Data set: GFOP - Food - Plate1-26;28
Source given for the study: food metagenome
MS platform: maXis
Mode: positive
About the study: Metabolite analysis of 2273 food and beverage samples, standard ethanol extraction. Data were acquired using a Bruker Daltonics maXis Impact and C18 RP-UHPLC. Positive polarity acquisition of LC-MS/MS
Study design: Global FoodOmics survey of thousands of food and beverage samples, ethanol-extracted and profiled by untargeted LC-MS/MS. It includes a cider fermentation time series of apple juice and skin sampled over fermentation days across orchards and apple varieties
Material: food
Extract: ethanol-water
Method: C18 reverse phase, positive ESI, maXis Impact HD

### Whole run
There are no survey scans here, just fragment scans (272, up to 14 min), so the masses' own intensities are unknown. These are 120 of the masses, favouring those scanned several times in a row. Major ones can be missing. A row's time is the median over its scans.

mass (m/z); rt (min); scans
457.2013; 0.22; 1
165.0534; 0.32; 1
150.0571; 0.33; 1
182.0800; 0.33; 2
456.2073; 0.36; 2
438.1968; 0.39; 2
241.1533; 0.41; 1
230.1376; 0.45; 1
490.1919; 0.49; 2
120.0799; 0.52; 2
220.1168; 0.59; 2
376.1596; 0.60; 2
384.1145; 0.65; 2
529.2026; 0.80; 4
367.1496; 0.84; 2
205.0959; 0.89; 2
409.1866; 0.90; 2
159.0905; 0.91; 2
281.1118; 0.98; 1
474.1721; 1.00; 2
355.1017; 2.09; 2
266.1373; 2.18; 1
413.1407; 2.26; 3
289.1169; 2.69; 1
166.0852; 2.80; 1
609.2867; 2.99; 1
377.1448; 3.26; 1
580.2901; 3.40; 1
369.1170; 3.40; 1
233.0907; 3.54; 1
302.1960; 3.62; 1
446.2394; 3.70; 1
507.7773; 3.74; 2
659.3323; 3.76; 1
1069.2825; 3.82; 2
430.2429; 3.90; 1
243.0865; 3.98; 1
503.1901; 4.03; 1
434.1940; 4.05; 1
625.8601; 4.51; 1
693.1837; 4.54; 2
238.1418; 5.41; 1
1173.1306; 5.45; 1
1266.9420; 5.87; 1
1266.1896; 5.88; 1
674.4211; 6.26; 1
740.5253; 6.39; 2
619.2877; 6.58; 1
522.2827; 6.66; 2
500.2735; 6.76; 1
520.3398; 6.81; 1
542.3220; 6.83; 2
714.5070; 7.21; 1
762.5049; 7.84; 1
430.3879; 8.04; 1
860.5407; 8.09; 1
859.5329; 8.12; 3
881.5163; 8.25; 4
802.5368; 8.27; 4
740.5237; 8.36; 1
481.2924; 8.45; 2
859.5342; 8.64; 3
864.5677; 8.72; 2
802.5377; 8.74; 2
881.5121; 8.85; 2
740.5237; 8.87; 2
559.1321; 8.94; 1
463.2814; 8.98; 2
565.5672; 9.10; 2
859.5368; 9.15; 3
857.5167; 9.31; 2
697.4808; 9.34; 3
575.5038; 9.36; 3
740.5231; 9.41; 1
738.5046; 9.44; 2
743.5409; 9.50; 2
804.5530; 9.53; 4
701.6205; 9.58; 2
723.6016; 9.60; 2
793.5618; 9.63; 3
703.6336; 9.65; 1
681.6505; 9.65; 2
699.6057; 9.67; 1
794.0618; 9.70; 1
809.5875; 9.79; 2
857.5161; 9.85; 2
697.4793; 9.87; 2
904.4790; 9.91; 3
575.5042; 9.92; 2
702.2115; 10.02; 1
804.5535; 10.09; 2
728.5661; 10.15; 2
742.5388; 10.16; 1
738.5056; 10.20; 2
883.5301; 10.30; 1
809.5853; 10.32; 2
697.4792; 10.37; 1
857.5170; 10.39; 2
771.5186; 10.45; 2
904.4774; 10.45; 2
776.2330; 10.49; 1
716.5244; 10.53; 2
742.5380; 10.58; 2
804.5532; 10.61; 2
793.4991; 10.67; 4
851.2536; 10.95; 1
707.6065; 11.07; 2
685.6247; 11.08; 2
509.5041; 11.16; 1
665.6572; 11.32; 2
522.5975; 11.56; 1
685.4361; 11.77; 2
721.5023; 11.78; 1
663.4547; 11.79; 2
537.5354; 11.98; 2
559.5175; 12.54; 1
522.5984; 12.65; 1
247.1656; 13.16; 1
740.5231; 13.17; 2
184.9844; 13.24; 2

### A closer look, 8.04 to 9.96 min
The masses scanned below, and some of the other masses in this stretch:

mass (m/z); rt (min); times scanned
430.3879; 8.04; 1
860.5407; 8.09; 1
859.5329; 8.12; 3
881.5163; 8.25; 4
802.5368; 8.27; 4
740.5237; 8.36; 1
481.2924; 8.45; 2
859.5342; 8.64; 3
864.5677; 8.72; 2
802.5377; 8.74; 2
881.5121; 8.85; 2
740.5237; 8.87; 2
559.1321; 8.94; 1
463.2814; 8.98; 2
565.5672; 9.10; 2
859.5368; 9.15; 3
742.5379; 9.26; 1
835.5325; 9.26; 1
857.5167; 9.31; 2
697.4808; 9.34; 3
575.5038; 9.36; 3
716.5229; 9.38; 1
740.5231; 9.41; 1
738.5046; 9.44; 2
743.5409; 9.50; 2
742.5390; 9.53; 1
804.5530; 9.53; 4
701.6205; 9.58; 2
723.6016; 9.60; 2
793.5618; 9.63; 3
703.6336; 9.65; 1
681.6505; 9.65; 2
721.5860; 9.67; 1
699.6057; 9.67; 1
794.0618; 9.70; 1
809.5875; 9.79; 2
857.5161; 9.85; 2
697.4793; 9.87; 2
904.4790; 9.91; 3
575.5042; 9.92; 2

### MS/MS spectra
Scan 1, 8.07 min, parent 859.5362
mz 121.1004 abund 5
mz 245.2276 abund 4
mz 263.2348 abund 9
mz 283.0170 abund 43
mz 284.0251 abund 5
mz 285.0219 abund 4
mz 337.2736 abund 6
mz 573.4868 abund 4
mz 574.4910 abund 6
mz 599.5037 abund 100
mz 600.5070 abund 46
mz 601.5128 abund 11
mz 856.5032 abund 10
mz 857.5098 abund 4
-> Tentatively the lipid PI 36:4 (C45H79O13P, [M+H]+). (p = 0.59).
Peak assignments: 121.1004 C9H13+ | 245.2276 C18H29+ | 263.2348 C18H31O+ | 337.2736 C21H37O3+ | 599.5037 C39H67O4+

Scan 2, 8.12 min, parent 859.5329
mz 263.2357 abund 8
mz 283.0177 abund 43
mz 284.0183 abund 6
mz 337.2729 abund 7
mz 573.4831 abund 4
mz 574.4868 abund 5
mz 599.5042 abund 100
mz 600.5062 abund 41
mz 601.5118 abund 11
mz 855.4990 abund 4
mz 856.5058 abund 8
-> Tentatively the lipid PI 36:4 (C45H79O13P, [M+H]+). (p = 0.59).
Peak assignments: 263.2357 C18H31O+ | 283.0177 C8H12O9P+ | 337.2729 C21H37O3+ | 599.5042 C39H67O4+

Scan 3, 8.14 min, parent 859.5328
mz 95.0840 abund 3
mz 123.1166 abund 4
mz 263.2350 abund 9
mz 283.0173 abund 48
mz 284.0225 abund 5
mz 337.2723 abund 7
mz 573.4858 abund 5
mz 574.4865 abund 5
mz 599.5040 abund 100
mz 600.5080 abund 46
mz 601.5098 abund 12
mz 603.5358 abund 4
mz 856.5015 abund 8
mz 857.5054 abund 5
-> Tentatively the lipid PI 36:4 (C45H79O13P, [M+H]+). (p = 0.59).
Peak assignments: 263.2350 C18H31O+ | 283.0173 C8H12O9P+ | 337.2723 C21H37O3+ | 573.4858 C37H65O4+ | 599.5040 C39H67O4+

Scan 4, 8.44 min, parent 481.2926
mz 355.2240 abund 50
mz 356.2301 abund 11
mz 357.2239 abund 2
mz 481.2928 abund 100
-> Ion C28H42NaO5+, likely [M+Na]+ of C28H42O5; structure open. (p = 0.79)

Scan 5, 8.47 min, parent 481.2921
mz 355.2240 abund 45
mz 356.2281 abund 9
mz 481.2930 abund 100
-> Ion C28H42NaO5+, likely [M+Na]+ of C28H42O5; structure open. (p = 0.79)

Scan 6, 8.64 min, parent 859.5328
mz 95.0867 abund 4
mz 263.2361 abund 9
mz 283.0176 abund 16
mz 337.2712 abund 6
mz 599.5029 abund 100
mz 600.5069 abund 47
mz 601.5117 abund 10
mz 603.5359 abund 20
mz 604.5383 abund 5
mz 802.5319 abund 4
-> Tentatively the lipid PI 36:4 (C45H79O13P, [M+H]+). (p = 0.59).
Peak assignments: 263.2361 C18H31O+ | 283.0176 C8H12O9P+ | 337.2712 C21H37O3+ | 599.5029 C39H67O4+ | 603.5359 C39H71O4+

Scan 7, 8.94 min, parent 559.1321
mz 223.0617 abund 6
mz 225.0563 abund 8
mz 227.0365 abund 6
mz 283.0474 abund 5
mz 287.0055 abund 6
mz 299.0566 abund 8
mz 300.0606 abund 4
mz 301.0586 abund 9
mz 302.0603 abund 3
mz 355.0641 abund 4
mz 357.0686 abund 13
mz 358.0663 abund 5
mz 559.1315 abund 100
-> Reads as siloxane background ion. A better scan would help confirm this. (p = 0.92)

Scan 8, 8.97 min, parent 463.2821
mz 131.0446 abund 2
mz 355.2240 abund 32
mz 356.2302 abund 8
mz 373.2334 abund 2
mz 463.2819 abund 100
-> Ion C28H40NaO4+, likely [M+Na]+ of C28H40O4; structure open. (p = 0.76).
Peak assignments: 131.0446 C7H8NaO+ | 463.2819 C28H40NaO4+ precursor
Possible structures for C28H40O4 [M+Na]+ (probability): Jiangxienone, CC(C)C(C)C=CC(C)C1CCC2C(=CC(=O)OC3(C)CCC=CC3=O)C(=O)CCC21C: 0.48 | none of these: 0.52

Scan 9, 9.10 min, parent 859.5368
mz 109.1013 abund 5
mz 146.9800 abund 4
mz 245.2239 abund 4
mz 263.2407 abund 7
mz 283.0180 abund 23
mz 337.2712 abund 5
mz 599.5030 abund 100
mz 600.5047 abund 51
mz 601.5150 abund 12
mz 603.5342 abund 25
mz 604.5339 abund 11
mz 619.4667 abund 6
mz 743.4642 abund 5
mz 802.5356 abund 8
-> Tentatively the lipid PI 36:4 (C45H79O13P, [M+H]+). (p = 0.58).
Peak assignments: 109.1013 C8H13+ | 283.0180 C8H12O9P+ | 337.2712 C21H37O3+ | 599.5030 C39H67O4+ | 601.5150 C39H69O4+ | 603.5342 C39H71O4+

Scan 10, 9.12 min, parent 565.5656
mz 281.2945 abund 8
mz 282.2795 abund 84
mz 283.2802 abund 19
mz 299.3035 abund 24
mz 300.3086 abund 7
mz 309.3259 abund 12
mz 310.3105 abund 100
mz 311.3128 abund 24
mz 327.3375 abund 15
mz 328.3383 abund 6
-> [M+H]+ of C36H72N2O2; a weak lead is N-[2-(hexadecanoylamino)ethyl]octadecanamide, CCCCCCCCCCCCCCCCCC(=O)NCCNC(=O)CCCCCCCCCCCCCCC or something close to it. (p = 0.52).
Peak assignments: 281.2945 C18H37N2+ | 282.2795 C18H36NO+ | 299.3035 C18H39N2O+ | 309.3259 C20H41N2+ | 310.3105 C20H40NO+ | 327.3375 C20H43N2O+
Possible structures for C36H72N2O2 [M+H]+ (probability): N-[2-(hexadecanoylamino)ethyl]octadecanamide, CCCCCCCCCCCCCCCCCC(=O)NCCNC(=O)CCCCCCCCCCCCCCC: 0.43 | none of these: 0.57

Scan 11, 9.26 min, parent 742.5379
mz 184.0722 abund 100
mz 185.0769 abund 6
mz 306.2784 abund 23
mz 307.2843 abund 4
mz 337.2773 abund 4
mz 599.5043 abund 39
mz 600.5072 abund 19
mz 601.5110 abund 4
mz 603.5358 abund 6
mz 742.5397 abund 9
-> Ion formula C41H77NO8P+; adduct and structure open. (p = 0.98). Likely class: Glycerophospholipids.
Peak assignments: 184.0722 C5H15NO4P+ | 306.2784 C20H36NO+ | 599.5043 C39H67O4+ | 603.5358 C39H71O4+ | 742.5397 C41H77NO8P+ precursor

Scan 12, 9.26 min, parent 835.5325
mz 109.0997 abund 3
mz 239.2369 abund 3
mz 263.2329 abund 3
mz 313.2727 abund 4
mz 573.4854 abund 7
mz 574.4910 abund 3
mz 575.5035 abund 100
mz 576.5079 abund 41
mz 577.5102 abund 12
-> Tentatively the lipid PI 34:2 (C43H79O13P, [M+H]+). (p = 0.64).
Peak assignments: 313.2727 C19H37O3+ | 573.4854 C37H65O4+ | 575.5035 C37H67O4+

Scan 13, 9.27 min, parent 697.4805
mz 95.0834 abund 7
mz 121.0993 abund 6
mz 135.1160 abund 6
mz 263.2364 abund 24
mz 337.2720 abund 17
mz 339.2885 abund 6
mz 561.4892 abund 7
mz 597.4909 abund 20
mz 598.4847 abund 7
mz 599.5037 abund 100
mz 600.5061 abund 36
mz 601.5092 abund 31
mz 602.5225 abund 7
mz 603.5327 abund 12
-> Ion C39H70O8P+, likely [M+H]+ of C39H69O8P; structure open. (p = 0.95). Likely class: Glycerophospholipids.
Peak assignments: 95.0834 C7H11+ | 121.0993 C9H13+ | 135.1160 C10H15+ | 263.2364 C18H31O+ | 337.2720 C21H37O3+ | 339.2885 C21H39O3+ | 561.4892 C36H65O4+ | 599.5037 C39H67O4+ (H3PO4 lost)

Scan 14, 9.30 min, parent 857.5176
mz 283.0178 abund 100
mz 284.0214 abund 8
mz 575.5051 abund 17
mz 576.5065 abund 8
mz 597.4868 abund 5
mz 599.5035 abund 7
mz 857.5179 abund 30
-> Elutes with scan 12, and together they fit one molecule, C43H79O13P, as [M+H]+ there and [M+Na]+ here. So this ion is probably C43H79NaO13P+.
Peak assignments: 575.5051 C37H67O4+ | 857.5179 C43H79NaO13P+ precursor

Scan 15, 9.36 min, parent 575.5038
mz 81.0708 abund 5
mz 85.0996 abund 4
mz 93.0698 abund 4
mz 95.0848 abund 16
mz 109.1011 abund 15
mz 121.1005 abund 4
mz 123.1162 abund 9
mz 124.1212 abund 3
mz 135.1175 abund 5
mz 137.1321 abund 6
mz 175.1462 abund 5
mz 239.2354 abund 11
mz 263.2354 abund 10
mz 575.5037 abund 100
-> Ion C37H67O4+, likely [M+H-H2O]+ of C37H68O5; structure open. (p = 0.90).
Peak assignments: 81.0708 C6H9+ | 85.0996 C6H13+ | 93.0698 C7H9+ | 95.0848 C7H11+ | 109.1011 C8H13+ | 121.1005 C9H13+ | 123.1162 C9H15+ | 135.1175 C10H15+ | 137.1321 C10H17+ | 175.1462 C13H19+ | 239.2354 C16H31O+ | 263.2354 C18H31O+ | 575.5037 C37H67O4+ precursor

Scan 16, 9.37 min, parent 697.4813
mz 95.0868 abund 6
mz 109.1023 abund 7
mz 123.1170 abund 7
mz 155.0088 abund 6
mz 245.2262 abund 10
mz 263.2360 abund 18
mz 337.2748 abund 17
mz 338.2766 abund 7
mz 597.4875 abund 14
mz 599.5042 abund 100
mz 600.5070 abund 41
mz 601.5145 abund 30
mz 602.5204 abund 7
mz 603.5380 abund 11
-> Ion C39H70O8P+, likely [M+H]+ of C39H69O8P; structure open. (p = 0.96).
Peak assignments: 95.0868 C7H11+ | 109.1023 C8H13+ | 123.1170 C9H15+ | 155.0088 C3H8O5P+ | 245.2262 C18H29+ | 263.2360 C18H31O+ | 337.2748 C21H37O3+ | 597.4875 C39H65O4+ | 599.5042 C39H67O4+ (H3PO4 lost) | 601.5145 C39H69O4+ (HO4P lost)

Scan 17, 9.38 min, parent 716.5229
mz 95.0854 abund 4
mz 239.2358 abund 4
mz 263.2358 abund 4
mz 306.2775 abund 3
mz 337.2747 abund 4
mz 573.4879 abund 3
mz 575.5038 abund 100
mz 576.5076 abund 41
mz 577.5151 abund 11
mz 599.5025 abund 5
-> PE 34:2, C39H74NO8P, [M+H]+; phosphatidylethanolamine by its class-specific fragments.
Peak assignments: 239.2358 C16H31O+ | 263.2358 C18H31O+ | 575.5038 C37H67O4+ | 577.5151 C37H69O4+

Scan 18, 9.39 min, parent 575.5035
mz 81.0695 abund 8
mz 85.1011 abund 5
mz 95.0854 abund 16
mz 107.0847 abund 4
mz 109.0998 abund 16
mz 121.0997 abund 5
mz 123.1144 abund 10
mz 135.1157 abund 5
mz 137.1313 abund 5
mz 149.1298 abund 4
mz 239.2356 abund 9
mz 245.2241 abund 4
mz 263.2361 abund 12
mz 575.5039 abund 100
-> Ion C37H67O4+, likely [M+H-H2O]+ of C37H68O5; structure open. (p = 0.91).
Peak assignments: 81.0695 C6H9+ | 85.1011 C6H13+ | 95.0854 C7H11+ | 107.0847 C8H11+ | 109.0998 C8H13+ | 121.0997 C9H13+ | 123.1144 C9H15+ | 135.1157 C10H15+ | 137.1313 C10H17+ | 149.1298 C11H17+ | 239.2356 C16H31O+ | 245.2241 C18H29+ | 263.2361 C18H31O+ | 575.5039 C37H67O4+ precursor

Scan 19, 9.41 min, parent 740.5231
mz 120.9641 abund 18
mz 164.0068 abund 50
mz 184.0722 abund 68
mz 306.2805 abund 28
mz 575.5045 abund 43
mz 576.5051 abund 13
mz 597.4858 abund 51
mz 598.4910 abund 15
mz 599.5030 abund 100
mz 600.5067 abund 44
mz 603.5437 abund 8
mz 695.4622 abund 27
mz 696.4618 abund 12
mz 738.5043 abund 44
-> Best ion formula, uncertain: C41H75NO8P+. (p = 0.84). Likely class: Glycerophospholipids.
Peak assignments: 184.0722 C5H15NO4P+ | 306.2805 C20H36NO+ | 575.5045 C37H67O4+ | 599.5030 C39H67O4+ | 695.4622 C39H68O8P+ (C2H7N lost) | 696.4618 C38H67NO8P+ (C3H8 lost)

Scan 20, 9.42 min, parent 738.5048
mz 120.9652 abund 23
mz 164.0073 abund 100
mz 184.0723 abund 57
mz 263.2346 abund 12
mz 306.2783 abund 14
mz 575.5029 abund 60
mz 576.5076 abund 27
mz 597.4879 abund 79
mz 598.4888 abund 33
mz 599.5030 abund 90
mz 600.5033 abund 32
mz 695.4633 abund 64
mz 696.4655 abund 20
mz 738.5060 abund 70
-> Comes out with scan 17, and together they fit one molecule, C39H74NO8P, as [M+H]+ there and [M+Na]+ here. The ion is then C39H74NNaO8P+.
Peak assignments: 164.0073 C2H8NNaO4P+ | 695.4633 C37H69NaO8P+ (C2H5N lost) | 738.5060 C39H74NNaO8P+ precursor

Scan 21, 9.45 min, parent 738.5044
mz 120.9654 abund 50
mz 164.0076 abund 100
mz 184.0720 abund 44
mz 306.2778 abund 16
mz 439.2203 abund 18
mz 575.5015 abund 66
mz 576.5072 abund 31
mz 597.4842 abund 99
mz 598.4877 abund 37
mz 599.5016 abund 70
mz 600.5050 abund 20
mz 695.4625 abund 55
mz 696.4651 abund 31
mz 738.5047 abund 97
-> Elutes with scan 17, and the two masses fit one molecule, C39H74NO8P, as [M+H]+ there and [M+Na]+ here. So this ion is probably C39H74NNaO8P+.
Peak assignments: 164.0076 C2H8NNaO4P+ | 439.2203 C21H37NaO6P+ | 599.5016 C37H68NaO4+ | 695.4625 C37H69NaO8P+ (C2H5N lost) | 738.5047 C39H74NNaO8P+ precursor

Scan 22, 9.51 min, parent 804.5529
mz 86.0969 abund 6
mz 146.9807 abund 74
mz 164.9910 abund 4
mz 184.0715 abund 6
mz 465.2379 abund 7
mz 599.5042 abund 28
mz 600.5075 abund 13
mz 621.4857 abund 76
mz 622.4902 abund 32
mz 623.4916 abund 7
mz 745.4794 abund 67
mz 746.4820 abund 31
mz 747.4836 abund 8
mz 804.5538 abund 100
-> Tentatively the lipid PC 36:4 (C44H80NO8P, [M+Na]+). (p = 0.60).
Peak assignments: 86.0969 C5H12N+ | 146.9807 C2H5NaO4P+ | 164.9910 C2H7NaO5P+ | 745.4794 C41H71NaO8P+ (C3H9N lost) | 804.5538 C44H80NNaO8P+ precursor

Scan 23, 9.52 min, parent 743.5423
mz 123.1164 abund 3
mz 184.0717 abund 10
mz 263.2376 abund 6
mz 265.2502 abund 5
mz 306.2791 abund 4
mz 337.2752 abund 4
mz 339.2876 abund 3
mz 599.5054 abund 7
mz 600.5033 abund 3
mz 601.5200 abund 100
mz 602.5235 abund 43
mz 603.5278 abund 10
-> Best ion formula, uncertain: C41H77NO8P+. What was isolated is the M+1 isotope of that ion. (p = 0.75)

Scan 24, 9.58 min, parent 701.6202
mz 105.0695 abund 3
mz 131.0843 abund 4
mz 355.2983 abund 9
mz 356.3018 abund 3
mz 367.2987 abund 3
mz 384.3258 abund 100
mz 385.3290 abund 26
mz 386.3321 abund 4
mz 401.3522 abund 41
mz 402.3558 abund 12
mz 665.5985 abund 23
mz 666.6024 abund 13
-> Best ion formula, uncertain: C44H81N2O4+. (p = 0.67).
Peak assignments: 355.2983 C25H39O+ | 384.3258 C26H42NO+ | 401.3522 C26H45N2O+ | 665.5985 C44H77N2O2+ (2 H2O lost)
Possible structures for C44H80N2O4 [M+H]+ (probability): CCCCCCC(O)CCCCCCCCCCC(=O)NCc1cccc(CNC(=O)CCCCCCCCCCC(O)CCCCCC)c1: 0.28 | CCCCCCC(O)CCCCCCCCCCC(=O)NCc1ccc(CNC(=O)CCCCCCCCCCC(O)CCCCCC)cc1: 0.17 | CCCCCCCC(O)CCCCCCCCCC(=O)NCc1cccc(CNC(=O)CCCCCCCCCC(O)CCCCCCC)c1: 0.03 | none of these: 0.52

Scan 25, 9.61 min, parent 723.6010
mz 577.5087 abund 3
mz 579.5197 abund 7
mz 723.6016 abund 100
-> Best ion formula, uncertain: C46H79N2O4+. A better scan would help confirm this. (p = 0.70).
Peak assignments: 579.5197 C39H67N2O+ | 723.6016 C46H79N2O4+ precursor

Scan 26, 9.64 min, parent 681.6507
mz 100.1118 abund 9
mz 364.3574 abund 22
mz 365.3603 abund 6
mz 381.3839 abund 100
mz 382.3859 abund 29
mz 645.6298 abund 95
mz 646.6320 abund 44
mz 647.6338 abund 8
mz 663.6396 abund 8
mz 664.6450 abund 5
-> [M+H]+ of C42H84N2O4; a weak lead is CCCCCCC(O)CCCCCCCCCCC(=O)NCCCCCCNC(=O)CCCCCCCCCCC(O)CCCCCC or something close to it. (p = 0.51).
Peak assignments: 100.1118 C6H14N+ | 364.3574 C24H46NO+ | 381.3839 C24H49N2O+ | 645.6298 C42H81N2O2+ (2 H2O lost) | 663.6396 C42H83N2O3+ (H2O lost)

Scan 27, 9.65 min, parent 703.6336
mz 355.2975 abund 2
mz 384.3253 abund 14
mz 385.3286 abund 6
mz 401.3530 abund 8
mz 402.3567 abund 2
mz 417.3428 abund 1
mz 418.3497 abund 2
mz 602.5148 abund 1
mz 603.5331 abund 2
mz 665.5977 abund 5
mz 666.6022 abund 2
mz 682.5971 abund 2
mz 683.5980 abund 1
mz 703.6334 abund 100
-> Elutes with scan 26, and together they fit one molecule, C42H84N2O4, as [M+H]+ there and [M+Na]+ here. Without that clue: [M+H]+ of C44H82N2O4; a weak lead is CCCCCCCCC=CCCCCCCCC(=O)OCC(CN1CCN(C)CC1)OC(=O)CCCCCCCC=CCCCCCCCC or something close to it. A better scan would help confirm this. (p = 0.66).
Peak assignments: 355.2975 C25H39O+ | 384.3253 C26H42NO+ | 401.3530 C26H45N2O+ | 417.3428 C26H45N2O2+ | 602.5148 C38H68NO4+ | 603.5331 C39H71O4+ | 703.6334 C44H83N2O4+ precursor

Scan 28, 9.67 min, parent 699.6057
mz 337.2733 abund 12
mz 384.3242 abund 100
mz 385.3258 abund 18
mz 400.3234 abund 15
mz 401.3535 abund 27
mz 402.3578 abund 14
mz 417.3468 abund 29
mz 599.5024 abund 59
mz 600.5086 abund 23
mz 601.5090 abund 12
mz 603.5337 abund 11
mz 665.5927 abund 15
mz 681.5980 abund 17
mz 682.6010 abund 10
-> Losses from the precursor: H2O to 681.5980.

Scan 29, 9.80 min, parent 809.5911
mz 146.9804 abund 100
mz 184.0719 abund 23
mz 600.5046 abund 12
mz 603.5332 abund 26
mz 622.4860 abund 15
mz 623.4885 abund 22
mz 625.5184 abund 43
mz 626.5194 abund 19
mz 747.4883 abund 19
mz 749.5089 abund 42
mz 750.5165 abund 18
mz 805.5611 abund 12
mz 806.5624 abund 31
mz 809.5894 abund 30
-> Losses from the precursor: C3H9N to 750.5165.

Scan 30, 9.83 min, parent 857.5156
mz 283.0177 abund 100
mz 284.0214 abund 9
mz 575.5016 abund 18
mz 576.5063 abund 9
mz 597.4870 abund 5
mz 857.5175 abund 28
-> Ion C43H79NaO13P+, likely [M+Na]+ of C43H79O13P; structure open. (p = 0.99)

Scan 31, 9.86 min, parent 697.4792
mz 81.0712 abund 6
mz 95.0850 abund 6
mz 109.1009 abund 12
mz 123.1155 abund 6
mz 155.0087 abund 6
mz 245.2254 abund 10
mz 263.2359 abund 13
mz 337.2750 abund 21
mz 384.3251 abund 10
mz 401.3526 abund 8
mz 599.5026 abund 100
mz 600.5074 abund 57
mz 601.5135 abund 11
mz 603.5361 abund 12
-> Ion C39H70O8P+, likely [M+H]+ of C39H69O8P; structure open. (p = 0.95).
Peak assignments: 81.0712 C6H9+ | 95.0850 C7H11+ | 109.1009 C8H13+ | 123.1155 C9H15+ | 155.0087 C3H8O5P+ | 245.2254 C18H29+ | 263.2359 C18H31O+ | 337.2750 C21H37O3+ | 599.5026 C39H67O4+ (H3PO4 lost)

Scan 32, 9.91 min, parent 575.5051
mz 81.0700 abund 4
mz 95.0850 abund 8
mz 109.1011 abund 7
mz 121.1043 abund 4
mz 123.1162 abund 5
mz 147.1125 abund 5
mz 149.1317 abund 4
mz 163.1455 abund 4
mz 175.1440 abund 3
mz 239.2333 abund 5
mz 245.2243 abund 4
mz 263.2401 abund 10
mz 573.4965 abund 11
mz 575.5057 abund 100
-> Best ion formula, uncertain: C37H67O4+. (p = 0.56).
Peak assignments: 81.0700 C6H9+ | 95.0850 C7H11+ | 109.1011 C8H13+ | 123.1162 C9H15+ | 149.1317 C11H17+ | 163.1455 C12H19+ | 239.2333 C16H31O+ | 245.2243 C18H29+ | 575.5057 C37H67O4+ precursor

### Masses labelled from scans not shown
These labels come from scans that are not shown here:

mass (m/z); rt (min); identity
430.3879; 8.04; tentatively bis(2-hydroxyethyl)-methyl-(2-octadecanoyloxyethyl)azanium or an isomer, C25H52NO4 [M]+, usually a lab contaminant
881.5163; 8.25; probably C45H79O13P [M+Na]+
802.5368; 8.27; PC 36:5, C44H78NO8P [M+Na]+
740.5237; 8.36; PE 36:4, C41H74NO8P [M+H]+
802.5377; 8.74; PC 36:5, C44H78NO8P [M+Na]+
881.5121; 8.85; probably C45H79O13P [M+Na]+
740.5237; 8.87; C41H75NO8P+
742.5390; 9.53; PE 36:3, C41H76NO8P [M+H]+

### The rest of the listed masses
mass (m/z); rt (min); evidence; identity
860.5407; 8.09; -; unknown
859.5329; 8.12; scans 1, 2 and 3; tentatively PI 36:4, C45H79O13P [M+H]+
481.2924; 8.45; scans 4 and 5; probably C28H42O5 [M+Na]+
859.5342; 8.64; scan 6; tentatively PI 36:4, C45H79O13P [M+H]+
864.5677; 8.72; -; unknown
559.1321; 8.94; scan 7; probably a siloxane background ion
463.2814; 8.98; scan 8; probably C28H40O4 [M+Na]+
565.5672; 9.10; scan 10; tentatively N-[2-(hexadecanoylamino)ethyl]octadecanamide or an isomer, C36H72N2O2 [M+H]+, usually a lab contaminant
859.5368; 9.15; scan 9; tentatively PI 36:4, C45H79O13P [M+H]+
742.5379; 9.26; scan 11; C41H77NO8P+
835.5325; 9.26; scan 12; tentatively PI 34:2, C43H79O13P [M+H]+
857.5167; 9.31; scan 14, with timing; probably [M+Na]+ of the molecule that gives 835.5325 (tentatively PI 34:2)
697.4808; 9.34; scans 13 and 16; probably C39H69O8P [M+H]+
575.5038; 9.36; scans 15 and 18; probably C37H68O5 [M+H-H2O]+
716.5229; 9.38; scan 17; PE 34:2, C39H74NO8P [M+H]+
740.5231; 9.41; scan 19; tentatively C41H75NO8P+
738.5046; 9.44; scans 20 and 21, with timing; probably [M+Na]+ of the molecule that gives 716.5229 (PE 34:2)
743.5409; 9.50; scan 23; perhaps an isotope peak of C41H77NO8P+
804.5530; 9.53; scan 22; tentatively PC 36:4, C44H80NO8P [M+Na]+
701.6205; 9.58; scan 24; tentatively C44H81N2O4+
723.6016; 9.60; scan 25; tentatively C46H79N2O4+
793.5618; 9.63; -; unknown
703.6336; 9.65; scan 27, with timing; tentatively CCCCCCCCC=CCCCCCCCC(=O)OCC(CN1CCN(C)CC1)OC(=O)CCCCCCCC=CCCCCCCCC or an isomer, C44H82N2O4 [M+H]+, though it may just be [M+Na]+ of the molecule that gives 681.6505 (C42H84N2O4), usually a lab contaminant
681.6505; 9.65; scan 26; tentatively CCCCCCC(O)CCCCCCCCCCC(=O)NCCCCCCNC(=O)CCCCCCCCCCC(O)CCCCCC or an isomer, C42H84N2O4 [M+H]+, usually a lab contaminant
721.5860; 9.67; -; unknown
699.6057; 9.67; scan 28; unknown
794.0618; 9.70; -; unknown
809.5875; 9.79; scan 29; unknown
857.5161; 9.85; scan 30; probably C43H79O13P [M+Na]+
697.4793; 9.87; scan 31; probably C39H69O8P [M+H]+
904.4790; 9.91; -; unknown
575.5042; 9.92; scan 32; tentatively C37H67O4+

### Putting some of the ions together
- At 9.26 min, 2 masses probably come from one molecule, tentatively PI 34:2 (C43H79O13P): 835.5325 [M+H]+ and 857.5167 [M+Na]+.
- At 9.38 min, 2 masses probably come from one molecule, PE 34:2 (C39H74NO8P): 716.5229 [M+H]+ and 738.5046 [M+Na]+.